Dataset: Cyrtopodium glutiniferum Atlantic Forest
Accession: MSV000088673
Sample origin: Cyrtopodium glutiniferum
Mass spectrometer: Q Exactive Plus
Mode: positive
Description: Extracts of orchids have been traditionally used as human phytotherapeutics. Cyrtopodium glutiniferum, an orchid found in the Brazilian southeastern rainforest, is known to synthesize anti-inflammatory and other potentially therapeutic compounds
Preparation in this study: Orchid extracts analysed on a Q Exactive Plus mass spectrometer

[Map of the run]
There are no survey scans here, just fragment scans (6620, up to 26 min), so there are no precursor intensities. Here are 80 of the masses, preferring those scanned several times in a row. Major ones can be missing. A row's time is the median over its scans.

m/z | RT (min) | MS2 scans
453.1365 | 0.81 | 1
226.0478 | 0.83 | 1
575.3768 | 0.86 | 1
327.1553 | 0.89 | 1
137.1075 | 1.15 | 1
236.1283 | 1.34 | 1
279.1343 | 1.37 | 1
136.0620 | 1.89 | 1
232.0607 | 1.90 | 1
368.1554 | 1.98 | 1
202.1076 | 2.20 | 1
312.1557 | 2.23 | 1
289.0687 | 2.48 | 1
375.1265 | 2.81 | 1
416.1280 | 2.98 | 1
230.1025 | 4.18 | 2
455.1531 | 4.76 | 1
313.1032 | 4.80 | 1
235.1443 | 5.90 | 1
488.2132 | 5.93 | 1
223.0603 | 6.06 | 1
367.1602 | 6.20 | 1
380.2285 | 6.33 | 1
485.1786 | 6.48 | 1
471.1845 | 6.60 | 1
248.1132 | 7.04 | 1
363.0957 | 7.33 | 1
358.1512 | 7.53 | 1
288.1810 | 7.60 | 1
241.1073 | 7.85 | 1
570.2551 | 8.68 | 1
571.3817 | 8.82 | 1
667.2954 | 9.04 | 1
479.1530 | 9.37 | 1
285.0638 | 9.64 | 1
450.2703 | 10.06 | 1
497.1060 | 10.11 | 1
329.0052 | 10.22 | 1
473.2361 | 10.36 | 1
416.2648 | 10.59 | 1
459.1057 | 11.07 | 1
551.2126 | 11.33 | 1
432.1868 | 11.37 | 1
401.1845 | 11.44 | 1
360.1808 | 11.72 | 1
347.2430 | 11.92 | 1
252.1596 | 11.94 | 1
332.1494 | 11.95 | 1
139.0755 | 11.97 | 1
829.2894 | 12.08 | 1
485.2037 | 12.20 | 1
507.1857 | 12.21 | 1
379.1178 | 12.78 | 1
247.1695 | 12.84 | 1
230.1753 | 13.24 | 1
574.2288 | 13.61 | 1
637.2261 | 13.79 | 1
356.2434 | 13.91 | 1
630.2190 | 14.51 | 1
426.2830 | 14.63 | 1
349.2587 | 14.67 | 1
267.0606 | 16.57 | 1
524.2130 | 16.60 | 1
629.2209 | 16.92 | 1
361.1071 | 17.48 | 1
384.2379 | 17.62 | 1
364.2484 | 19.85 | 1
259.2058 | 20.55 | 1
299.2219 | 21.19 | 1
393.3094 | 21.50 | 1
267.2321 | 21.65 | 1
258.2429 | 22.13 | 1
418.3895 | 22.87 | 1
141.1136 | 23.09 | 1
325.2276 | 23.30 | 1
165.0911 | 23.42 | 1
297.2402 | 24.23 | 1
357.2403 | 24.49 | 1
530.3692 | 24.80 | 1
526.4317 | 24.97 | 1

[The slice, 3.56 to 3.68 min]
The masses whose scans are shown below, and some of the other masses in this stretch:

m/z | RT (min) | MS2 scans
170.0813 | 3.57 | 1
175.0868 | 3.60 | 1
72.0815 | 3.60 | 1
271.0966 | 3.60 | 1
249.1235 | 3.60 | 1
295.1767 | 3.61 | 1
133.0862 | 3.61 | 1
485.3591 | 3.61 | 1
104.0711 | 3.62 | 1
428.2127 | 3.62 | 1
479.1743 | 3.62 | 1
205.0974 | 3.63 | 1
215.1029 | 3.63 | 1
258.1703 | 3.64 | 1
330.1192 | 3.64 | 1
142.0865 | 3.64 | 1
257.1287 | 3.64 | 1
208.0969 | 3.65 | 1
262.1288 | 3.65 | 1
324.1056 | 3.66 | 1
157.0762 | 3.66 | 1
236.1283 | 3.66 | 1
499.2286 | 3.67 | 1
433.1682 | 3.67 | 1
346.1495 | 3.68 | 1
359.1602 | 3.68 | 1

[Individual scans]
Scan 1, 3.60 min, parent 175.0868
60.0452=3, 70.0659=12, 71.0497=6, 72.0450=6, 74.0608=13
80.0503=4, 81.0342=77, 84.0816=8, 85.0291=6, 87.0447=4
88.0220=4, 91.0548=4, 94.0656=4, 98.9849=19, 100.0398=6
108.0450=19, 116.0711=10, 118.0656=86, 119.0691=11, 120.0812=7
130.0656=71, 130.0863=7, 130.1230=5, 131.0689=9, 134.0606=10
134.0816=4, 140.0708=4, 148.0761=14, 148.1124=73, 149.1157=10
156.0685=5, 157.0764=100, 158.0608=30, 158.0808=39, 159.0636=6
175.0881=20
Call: Composition C10H11N2O+; not identified further. (p = 0.99).
Peak formulas, by exact mass: 70.0659 C4H8N+; 71.0497 C4H7O+; 72.0450 C3H6NO+; 81.0342 C5H5O+ loss of C5H6N2; 91.0548 C7H7+ loss of C3H4N2O; 108.0450 C6H6NO+ loss of C4H5N; 118.0656 C8H8N+ loss of C2H3NO; 120.0812 C8H10N+ loss of C2HNO; 130.0656 C9H8N+ loss of CH3NO; 134.0606 C8H8NO+ loss of C2H3N; 148.0761 C9H10NO+ loss of HCN; 157.0764 C10H9N2+ loss of H2O; 158.0608 C10H8NO+ loss of NH3; 175.0881 precursor

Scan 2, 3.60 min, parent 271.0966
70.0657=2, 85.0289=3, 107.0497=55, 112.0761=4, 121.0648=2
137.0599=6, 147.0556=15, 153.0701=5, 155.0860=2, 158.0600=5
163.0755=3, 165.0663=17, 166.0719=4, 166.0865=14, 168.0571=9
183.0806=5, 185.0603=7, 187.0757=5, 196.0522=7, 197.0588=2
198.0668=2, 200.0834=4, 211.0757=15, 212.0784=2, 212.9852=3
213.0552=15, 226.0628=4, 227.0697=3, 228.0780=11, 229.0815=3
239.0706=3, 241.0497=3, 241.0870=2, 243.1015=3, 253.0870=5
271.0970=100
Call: Composition C16H15O4+; not identified further. (p = 0.98).
Peak formulas, by exact mass: 85.0289 C4H5O2+; 107.0497 C7H7O+; 137.0599 C8H9O2+; 153.0701 C12H9+; 163.0755 C10H11O2+; 168.0571 C12H8O+•; 183.0806 C13H11O+ loss of C3H4O3; 185.0603 C12H9O2+ loss of C4H6O2; 187.0757 C12H11O2+ loss of C4H4O2; 196.0522 C13H8O2+•; 211.0757 C14H11O2+ loss of C2H4O2; 213.0552 C13H9O3+ loss of C3H6O; 239.0706 C15H11O3+ loss of CH4O; 241.0497 C14H9O4+ loss of C2H6; 253.0870 C16H13O3+ loss of H2O; 271.0970 precursor

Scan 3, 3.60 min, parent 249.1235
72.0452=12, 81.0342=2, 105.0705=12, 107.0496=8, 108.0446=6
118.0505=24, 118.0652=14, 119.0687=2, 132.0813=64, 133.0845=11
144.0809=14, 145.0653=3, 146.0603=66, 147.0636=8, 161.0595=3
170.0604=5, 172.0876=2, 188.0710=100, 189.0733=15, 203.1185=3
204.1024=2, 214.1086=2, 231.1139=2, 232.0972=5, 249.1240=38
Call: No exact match. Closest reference: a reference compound, CCCNC(Cc1c[nH]c2ccccc12)C(=O)O ([M+H]+ 247.1441), shifted by +1.9793 (+O -CH2). That gives C13H16N2O3 ([M+H]+). The formula is firmer than the structure.
Peak formulas, by exact mass: 72.0452 C3H6NO+; 118.0505 C4H8NO3+; 118.0652 C8H8N+; 132.0813 C9H10N+; 144.0809 C10H10N+; 146.0603 C9H8NO+; 170.0604 C11H8NO+; 188.0710 C11H10NO2+ loss of C2H7NO; 203.1185 C12H15N2O+ loss of CH2O2; 249.1240 precursor

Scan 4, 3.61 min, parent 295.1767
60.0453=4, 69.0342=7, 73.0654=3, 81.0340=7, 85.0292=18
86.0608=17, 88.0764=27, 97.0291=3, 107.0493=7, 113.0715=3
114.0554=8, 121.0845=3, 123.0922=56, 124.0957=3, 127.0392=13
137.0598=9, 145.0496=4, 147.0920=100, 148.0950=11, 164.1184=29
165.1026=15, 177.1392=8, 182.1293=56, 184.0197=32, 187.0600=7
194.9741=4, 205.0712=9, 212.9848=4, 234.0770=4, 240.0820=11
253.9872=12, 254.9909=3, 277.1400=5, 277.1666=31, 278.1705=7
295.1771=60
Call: Mass differences fit H2O to 277.1666. Tentative formulas, best first: C14H23N4O3+ 0.92. The first would be C14H22N4O3 as [M+H]+. Assuming C14H23N4O3+: assigned ions: 277.1666 C14H21N4O2+, 182.1293 C9H16N3O+, 177.1392 C11H17N2+, 165.1026 C9H13N2O+, 164.1184 C9H14N3+, 147.0920 C9H11N2+, 137.0598 C8H9O2+, 127.0392 C6H7O3+, 123.0922 C7H11N2+, 114.0554 C5H8NO2+, 107.0493 C7H7O+, 88.0764 C4H10NO+, 86.0608 C4H8NO+, 85.0292 C4H5O2+, 81.0340 C5H5O+, 69.0342 C4H5O+, 60.0453 C2H6NO+.

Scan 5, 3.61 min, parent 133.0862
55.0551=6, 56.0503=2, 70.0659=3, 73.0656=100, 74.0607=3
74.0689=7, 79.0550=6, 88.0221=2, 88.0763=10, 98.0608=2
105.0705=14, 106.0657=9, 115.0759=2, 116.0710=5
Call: Likely formula C6H12O3 ([M+H]+, ion C6H13O3+). (p = 0.97).
Peak formulas, by exact mass: 55.0551 C4H7+ loss of C2H6O3; 73.0656 C4H9O+ loss of C2H4O2; 79.0550 C6H7+ loss of 3 H2O

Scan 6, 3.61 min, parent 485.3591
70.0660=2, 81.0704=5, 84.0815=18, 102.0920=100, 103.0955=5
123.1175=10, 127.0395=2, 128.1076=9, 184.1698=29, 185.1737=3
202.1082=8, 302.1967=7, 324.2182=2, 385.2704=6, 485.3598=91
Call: Tentatively CC1(C)CC(OC(=O)CCC(=O)OC2CC(C)(C)N(CCO)C(C)(C)C2)CC(C)(C)N1CCO or a related isomer (C26H48N2O6, [M+H]+). (p = 0.52). Likely class: Piperidines.
Structure candidates for C26H48N2O6 [M+H]+, most likely first: 23% CC1(C)CC(OC(=O)CCC(=O)OC2CC(C)(C)N(CCO)C(C)(C)C2)CC(C)(C)N1CCO; 3% CCON1C(C)(C)CC(OC(=O)CCC(=O)OC2CC(C)(C)N(OCC)C(C)(C)C2)CC1(C)C; 3% CC1(C)CC(O)CC(C)(C)N1CCOC(=O)CCC(=O)OC1CC(C)(C)N(CCO)C(C)(C)C1 (in silico); 3% CC(O)N1C(C)(C)CC(OC(=O)CCC(=O)OC2CC(C)(C)N(C(C)O)C(C)(C)C2)CC1(C)C; 68% none of these
Peak formulas, by exact mass: 81.0704 C6H9+; 84.0815 C5H10N+; 102.0920 C5H12NO+; 123.1175 C9H15+; 128.1076 C7H14NO+; 184.1698 C11H22NO+; 202.1082 C9H16NO4+; 302.1967 C15H28NO5+; 385.2704 C20H37N2O5+; 485.3598 precursor

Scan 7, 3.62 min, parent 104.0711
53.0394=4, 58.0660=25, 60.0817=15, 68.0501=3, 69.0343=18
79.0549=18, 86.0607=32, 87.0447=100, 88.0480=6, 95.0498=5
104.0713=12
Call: Likely formula C4H9NO2 ([M+H]+, ion C4H10NO2+). (p = 0.99).
Structure candidates for C4H9NO2 [M+H]+, most likely first: 13% gamma-Aminobutyric acid, NCCCC(=O)O; 87% none of these
Peak formulas, by exact mass: 58.0660 C3H8N+ loss of CH2O2; 60.0817 C3H10N+ loss of CO2; 69.0343 C4H5O+ loss of H2O + NH3; 86.0607 C4H8NO+ loss of H2O; 87.0447 C4H7O2+ loss of NH3; 104.0713 precursor

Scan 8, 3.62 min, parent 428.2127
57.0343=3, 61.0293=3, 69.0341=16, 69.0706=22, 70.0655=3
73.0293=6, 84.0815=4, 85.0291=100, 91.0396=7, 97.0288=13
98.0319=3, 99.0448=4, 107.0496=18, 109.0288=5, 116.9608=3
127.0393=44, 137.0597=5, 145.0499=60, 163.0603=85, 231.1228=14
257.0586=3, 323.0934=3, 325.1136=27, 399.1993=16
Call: Likely formula C17H30O11 ([M+NH4]+, ion C17H34NO11+). (p = 0.97). Likely class: Fatty Acyls.
Structure candidates for C17H30O11 [M+NH4]+, most likely first: 35% CC(C)=CCOC1OC(COC2OC(CO)C(O)C(O)C2O)C(O)C(O)C1O; 3% Lentztrehalose B, CC(C)=CCOC1C(CO)OC(OC2OC(CO)C(O)C(O)C2O)C(O)C1O; 62% none of these
Peak formulas, by exact mass: 69.0341 C4H5O+; 69.0706 C5H9+; 73.0293 C3H5O2+; 85.0291 C4H5O2+; 91.0396 C3H7O3+; 97.0288 C5H5O2+; 107.0496 C7H7O+; 109.0288 C6H5O2+; 127.0393 C6H7O3+; 137.0597 C8H9O2+; 145.0499 C6H9O4+; 163.0603 C6H11O5+; 231.1228 C11H19O5+; 325.1136 C12H21O10+

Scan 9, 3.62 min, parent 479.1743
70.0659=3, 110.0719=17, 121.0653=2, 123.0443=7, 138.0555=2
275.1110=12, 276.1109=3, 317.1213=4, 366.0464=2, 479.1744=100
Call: Mass differences fit C6H10O5 to 317.1213. Low-mass fragments fit 138.0555 C7H8NO2+, 123.0443 C7H7O2+, 121.0653 C8H9O+, 110.0719 C5H8N3+, 70.0659 C4H8N+.

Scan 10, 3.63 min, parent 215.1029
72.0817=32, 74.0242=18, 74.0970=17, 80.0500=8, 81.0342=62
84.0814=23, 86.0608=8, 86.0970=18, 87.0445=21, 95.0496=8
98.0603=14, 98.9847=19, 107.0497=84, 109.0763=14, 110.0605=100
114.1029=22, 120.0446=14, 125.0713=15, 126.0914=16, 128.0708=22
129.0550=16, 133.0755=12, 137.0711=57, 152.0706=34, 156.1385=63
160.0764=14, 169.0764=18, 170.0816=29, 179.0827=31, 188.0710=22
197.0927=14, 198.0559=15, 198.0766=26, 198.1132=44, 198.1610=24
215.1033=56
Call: Composition C9H15N2O4+; not identified further. (p = 0.99).
Peak formulas, by exact mass: 72.0817 C4H10N+; 74.0242 C2H4NO2+; 74.0970 C4H12N+; 80.0500 C5H6N+; 81.0342 C5H5O+; 84.0814 C5H10N+; 86.0608 C4H8NO+; 86.0970 C5H12N+; 87.0445 C4H7O2+; 95.0496 C6H7O+; 98.0603 C5H8NO+; 107.0497 C7H7O+; 109.0763 C6H9N2+; 110.0605 C6H8NO+; 120.0446 C7H6NO+; 125.0713 C6H9N2O+ loss of C3H6O3; 126.0914 C7H12NO+ loss of C2H3NO3; 128.0708 C6H10NO2+ loss of C3H5NO2; 129.0550 C6H9O3+ loss of C3H6N2O; 137.0711 C7H9N2O+ loss of C2H6O3; 152.0706 C8H10NO2+ loss of CH5NO2; 170.0816 C8H12NO3+ loss of CH3NO; 179.0827 C9H11N2O2+ loss of 2 H2O; 197.0927 C9H13N2O3+ loss of H2O; 198.0766 C9H12NO4+ loss of NH3; 215.1033 precursor

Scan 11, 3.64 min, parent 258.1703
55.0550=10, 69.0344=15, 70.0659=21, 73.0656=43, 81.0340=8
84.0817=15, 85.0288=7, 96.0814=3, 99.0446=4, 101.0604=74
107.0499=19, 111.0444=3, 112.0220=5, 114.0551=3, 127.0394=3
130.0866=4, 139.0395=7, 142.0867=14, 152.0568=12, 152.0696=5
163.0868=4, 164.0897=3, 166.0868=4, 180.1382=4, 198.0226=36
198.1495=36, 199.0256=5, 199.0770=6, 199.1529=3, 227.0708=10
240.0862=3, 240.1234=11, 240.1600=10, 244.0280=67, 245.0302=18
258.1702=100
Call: Likely formula C13H23NO4 ([M+H]+, ion C13H24NO4+). (p = 0.90).
Peak formulas, by exact mass: 55.0550 C4H7+; 69.0344 C4H5O+; 70.0659 C4H8N+; 73.0656 C4H9O+; 81.0340 C5H5O+; 84.0817 C5H10N+; 85.0288 C4H5O2+; 96.0814 C6H10N+; 99.0446 C5H7O2+; 101.0604 C5H9O2+; 107.0499 C7H7O+; 111.0444 C6H7O2+; 114.0551 C5H8NO2+; 127.0394 C6H7O3+; 130.0866 C6H12NO2+; 139.0395 C7H7O3+; 142.0867 C7H12NO2+; 180.1382 C11H18NO+ loss of C2H6O3; 198.1495 C11H20NO2+ loss of C2H4O2; 240.1600 C13H22NO3+ loss of H2O; 258.1702 precursor

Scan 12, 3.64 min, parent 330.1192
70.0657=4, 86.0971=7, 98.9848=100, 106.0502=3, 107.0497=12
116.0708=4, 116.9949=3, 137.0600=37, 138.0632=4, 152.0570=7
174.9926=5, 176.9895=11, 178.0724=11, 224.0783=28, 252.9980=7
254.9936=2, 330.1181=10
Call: Low-mass fragments fit 107.0497 C7H7O+, 86.0971 C5H12N+.

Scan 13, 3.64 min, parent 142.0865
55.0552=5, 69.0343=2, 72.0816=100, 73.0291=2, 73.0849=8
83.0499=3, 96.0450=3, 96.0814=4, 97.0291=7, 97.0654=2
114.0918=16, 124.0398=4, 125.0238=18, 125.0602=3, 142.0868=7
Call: Composition C7H12NO2+; not identified further. (p = 0.99).
Peak formulas, by exact mass: 55.0552 C4H7+ loss of C3H5NO2; 72.0816 C4H10N+ loss of C3H2O2; 97.0291 C5H5O2+ loss of C2H7N; 114.0918 C6H12NO+ loss of CO; 142.0868 precursor

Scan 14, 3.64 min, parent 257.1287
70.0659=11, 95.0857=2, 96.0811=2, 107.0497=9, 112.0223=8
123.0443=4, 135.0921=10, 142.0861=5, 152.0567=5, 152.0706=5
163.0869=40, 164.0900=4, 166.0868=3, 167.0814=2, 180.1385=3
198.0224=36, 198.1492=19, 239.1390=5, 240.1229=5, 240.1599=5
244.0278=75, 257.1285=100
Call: Low-mass fragments fit 163.0869 C9H11N2O+, 135.0921 C8H11N2+, 123.0443 C7H7O2+, 107.0497 C7H7O+.

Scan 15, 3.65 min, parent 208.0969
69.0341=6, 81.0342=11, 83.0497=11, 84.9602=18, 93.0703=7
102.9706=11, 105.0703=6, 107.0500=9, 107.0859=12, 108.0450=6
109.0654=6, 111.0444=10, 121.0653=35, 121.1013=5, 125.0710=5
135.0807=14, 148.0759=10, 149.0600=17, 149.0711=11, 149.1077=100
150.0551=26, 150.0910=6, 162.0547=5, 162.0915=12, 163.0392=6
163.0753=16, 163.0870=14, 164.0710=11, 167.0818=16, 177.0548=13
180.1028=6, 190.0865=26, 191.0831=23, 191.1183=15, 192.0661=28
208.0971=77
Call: Composition C11H14NO3+; not identified further. (p = 0.99).
Peak formulas, by exact mass: 69.0341 C4H5O+; 81.0342 C5H5O+; 83.0497 C5H7O+; 93.0703 C7H9+; 105.0703 C8H9+; 107.0500 C7H7O+; 107.0859 C8H11+; 108.0450 C6H6NO+; 109.0654 C7H9O+ loss of C4H5NO2; 111.0444 C6H7O2+ loss of C5H7NO; 121.0653 C8H9O+ loss of C3H5NO2; 121.1013 C9H13+ loss of C2HNO3; 135.0807 C9H11O+ loss of C2H3NO2; 148.0759 C9H10NO+ loss of C2H4O2; 149.0600 C9H9O2+ loss of C2H5NO; 150.0551 C8H8NO2+ loss of C3H6O; 150.0910 C9H12NO+ loss of C2H2O2; 162.0547 C9H8NO2+ loss of C2H6O; 162.0915 C10H12NO+ loss of CH2O2; 163.0392 C9H7O3+ loss of C2H7N; 163.0753 C10H11O2+ loss of CH3NO; 164.0710 C9H10NO2+ loss of C2H4O; 177.0548 C10H9O3+ loss of CH5N; 180.1028 C10H14NO2+ loss of CO; 190.0865 C11H12NO2+ loss of H2O; 192.0661 C10H10NO3+ loss of CH4; 208.0971 precursor

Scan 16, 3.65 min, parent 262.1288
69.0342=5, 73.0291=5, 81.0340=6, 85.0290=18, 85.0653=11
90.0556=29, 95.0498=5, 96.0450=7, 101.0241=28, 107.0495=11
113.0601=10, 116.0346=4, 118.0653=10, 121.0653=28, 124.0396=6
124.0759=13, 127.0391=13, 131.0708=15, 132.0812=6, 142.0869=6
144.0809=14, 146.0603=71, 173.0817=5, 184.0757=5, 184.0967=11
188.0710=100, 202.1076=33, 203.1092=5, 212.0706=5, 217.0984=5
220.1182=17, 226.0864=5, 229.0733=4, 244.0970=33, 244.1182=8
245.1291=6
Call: Likely formula C11H19NO6 ([M+H]+, ion C11H20NO6+). (p = 0.91).
Peak formulas, by exact mass: 69.0342 C4H5O+; 73.0291 C3H5O2+; 81.0340 C5H5O+; 85.0290 C4H5O2+; 85.0653 C5H9O+; 90.0556 C3H8NO2+; 95.0498 C6H7O+; 96.0450 C5H6NO+; 101.0241 C4H5O3+; 107.0495 C7H7O+; 113.0601 C6H9O2+; 116.0346 C4H6NO3+; 118.0653 C8H8N+; 121.0653 C8H9O+; 124.0396 C6H6NO2+; 124.0759 C7H10NO+; 127.0391 C6H7O3+; 131.0708 C6H11O3+; 132.0812 C9H10N+; 142.0869 C7H12NO2+; 144.0809 C10H10N+; 146.0603 C9H8NO+; 173.0817 C8H13O4+ loss of C3H7NO2; 184.0967 C9H14NO3+ loss of C2H6O3; 202.1076 C9H16NO4+ loss of C2H4O2; 220.1182 C9H18NO5+ loss of C2H2O; 244.1182 C11H18NO5+ loss of H2O

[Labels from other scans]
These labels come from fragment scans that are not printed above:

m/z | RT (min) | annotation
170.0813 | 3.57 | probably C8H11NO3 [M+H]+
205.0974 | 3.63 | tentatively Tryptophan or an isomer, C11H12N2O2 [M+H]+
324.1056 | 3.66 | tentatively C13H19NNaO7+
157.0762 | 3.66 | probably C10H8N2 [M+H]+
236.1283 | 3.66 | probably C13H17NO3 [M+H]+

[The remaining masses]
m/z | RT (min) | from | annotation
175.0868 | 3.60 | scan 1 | C10H11N2O+
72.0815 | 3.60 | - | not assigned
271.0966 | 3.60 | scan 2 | C16H15O4+
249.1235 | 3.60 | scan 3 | probably C13H16N2O3 [M+H]+
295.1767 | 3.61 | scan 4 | not assigned
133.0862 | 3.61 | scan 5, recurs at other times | probably C6H12O3 [M+H]+ (perhaps background, or a peak's tail)
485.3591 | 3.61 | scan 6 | tentatively CC1(C)CC(OC(=O)CCC(=O)OC2CC(C)(C)N(CCO)C(C)(C)C2)CC(C)(C)N1CCO or an isomer, C26H48N2O6 [M+H]+, usually a lab contaminant
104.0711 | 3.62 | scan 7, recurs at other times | probably C4H9NO2 [M+H]+ (perhaps background, or a peak's tail)
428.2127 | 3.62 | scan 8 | probably C17H30O11 [M+NH4]+
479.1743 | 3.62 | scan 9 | not assigned
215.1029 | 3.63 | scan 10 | C9H15N2O4+
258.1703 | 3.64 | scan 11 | probably C13H23NO4 [M+H]+
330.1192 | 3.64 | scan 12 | not assigned
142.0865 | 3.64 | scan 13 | C7H12NO2+
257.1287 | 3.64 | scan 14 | not assigned
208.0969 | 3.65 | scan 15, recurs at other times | C11H14NO3+ (perhaps background, or a peak's tail)
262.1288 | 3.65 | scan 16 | probably C11H19NO6 [M+H]+
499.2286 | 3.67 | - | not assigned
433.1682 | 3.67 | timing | probably [M+Na]+ of the molecule that gives 428.2127 (C17H30O11)
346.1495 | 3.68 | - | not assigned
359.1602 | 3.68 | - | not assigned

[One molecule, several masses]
- At 3.62 min, 2 masses probably come from one molecule, C17H30O11: 428.2127 [M+NH4]+ and 433.1682 [M+Na]+.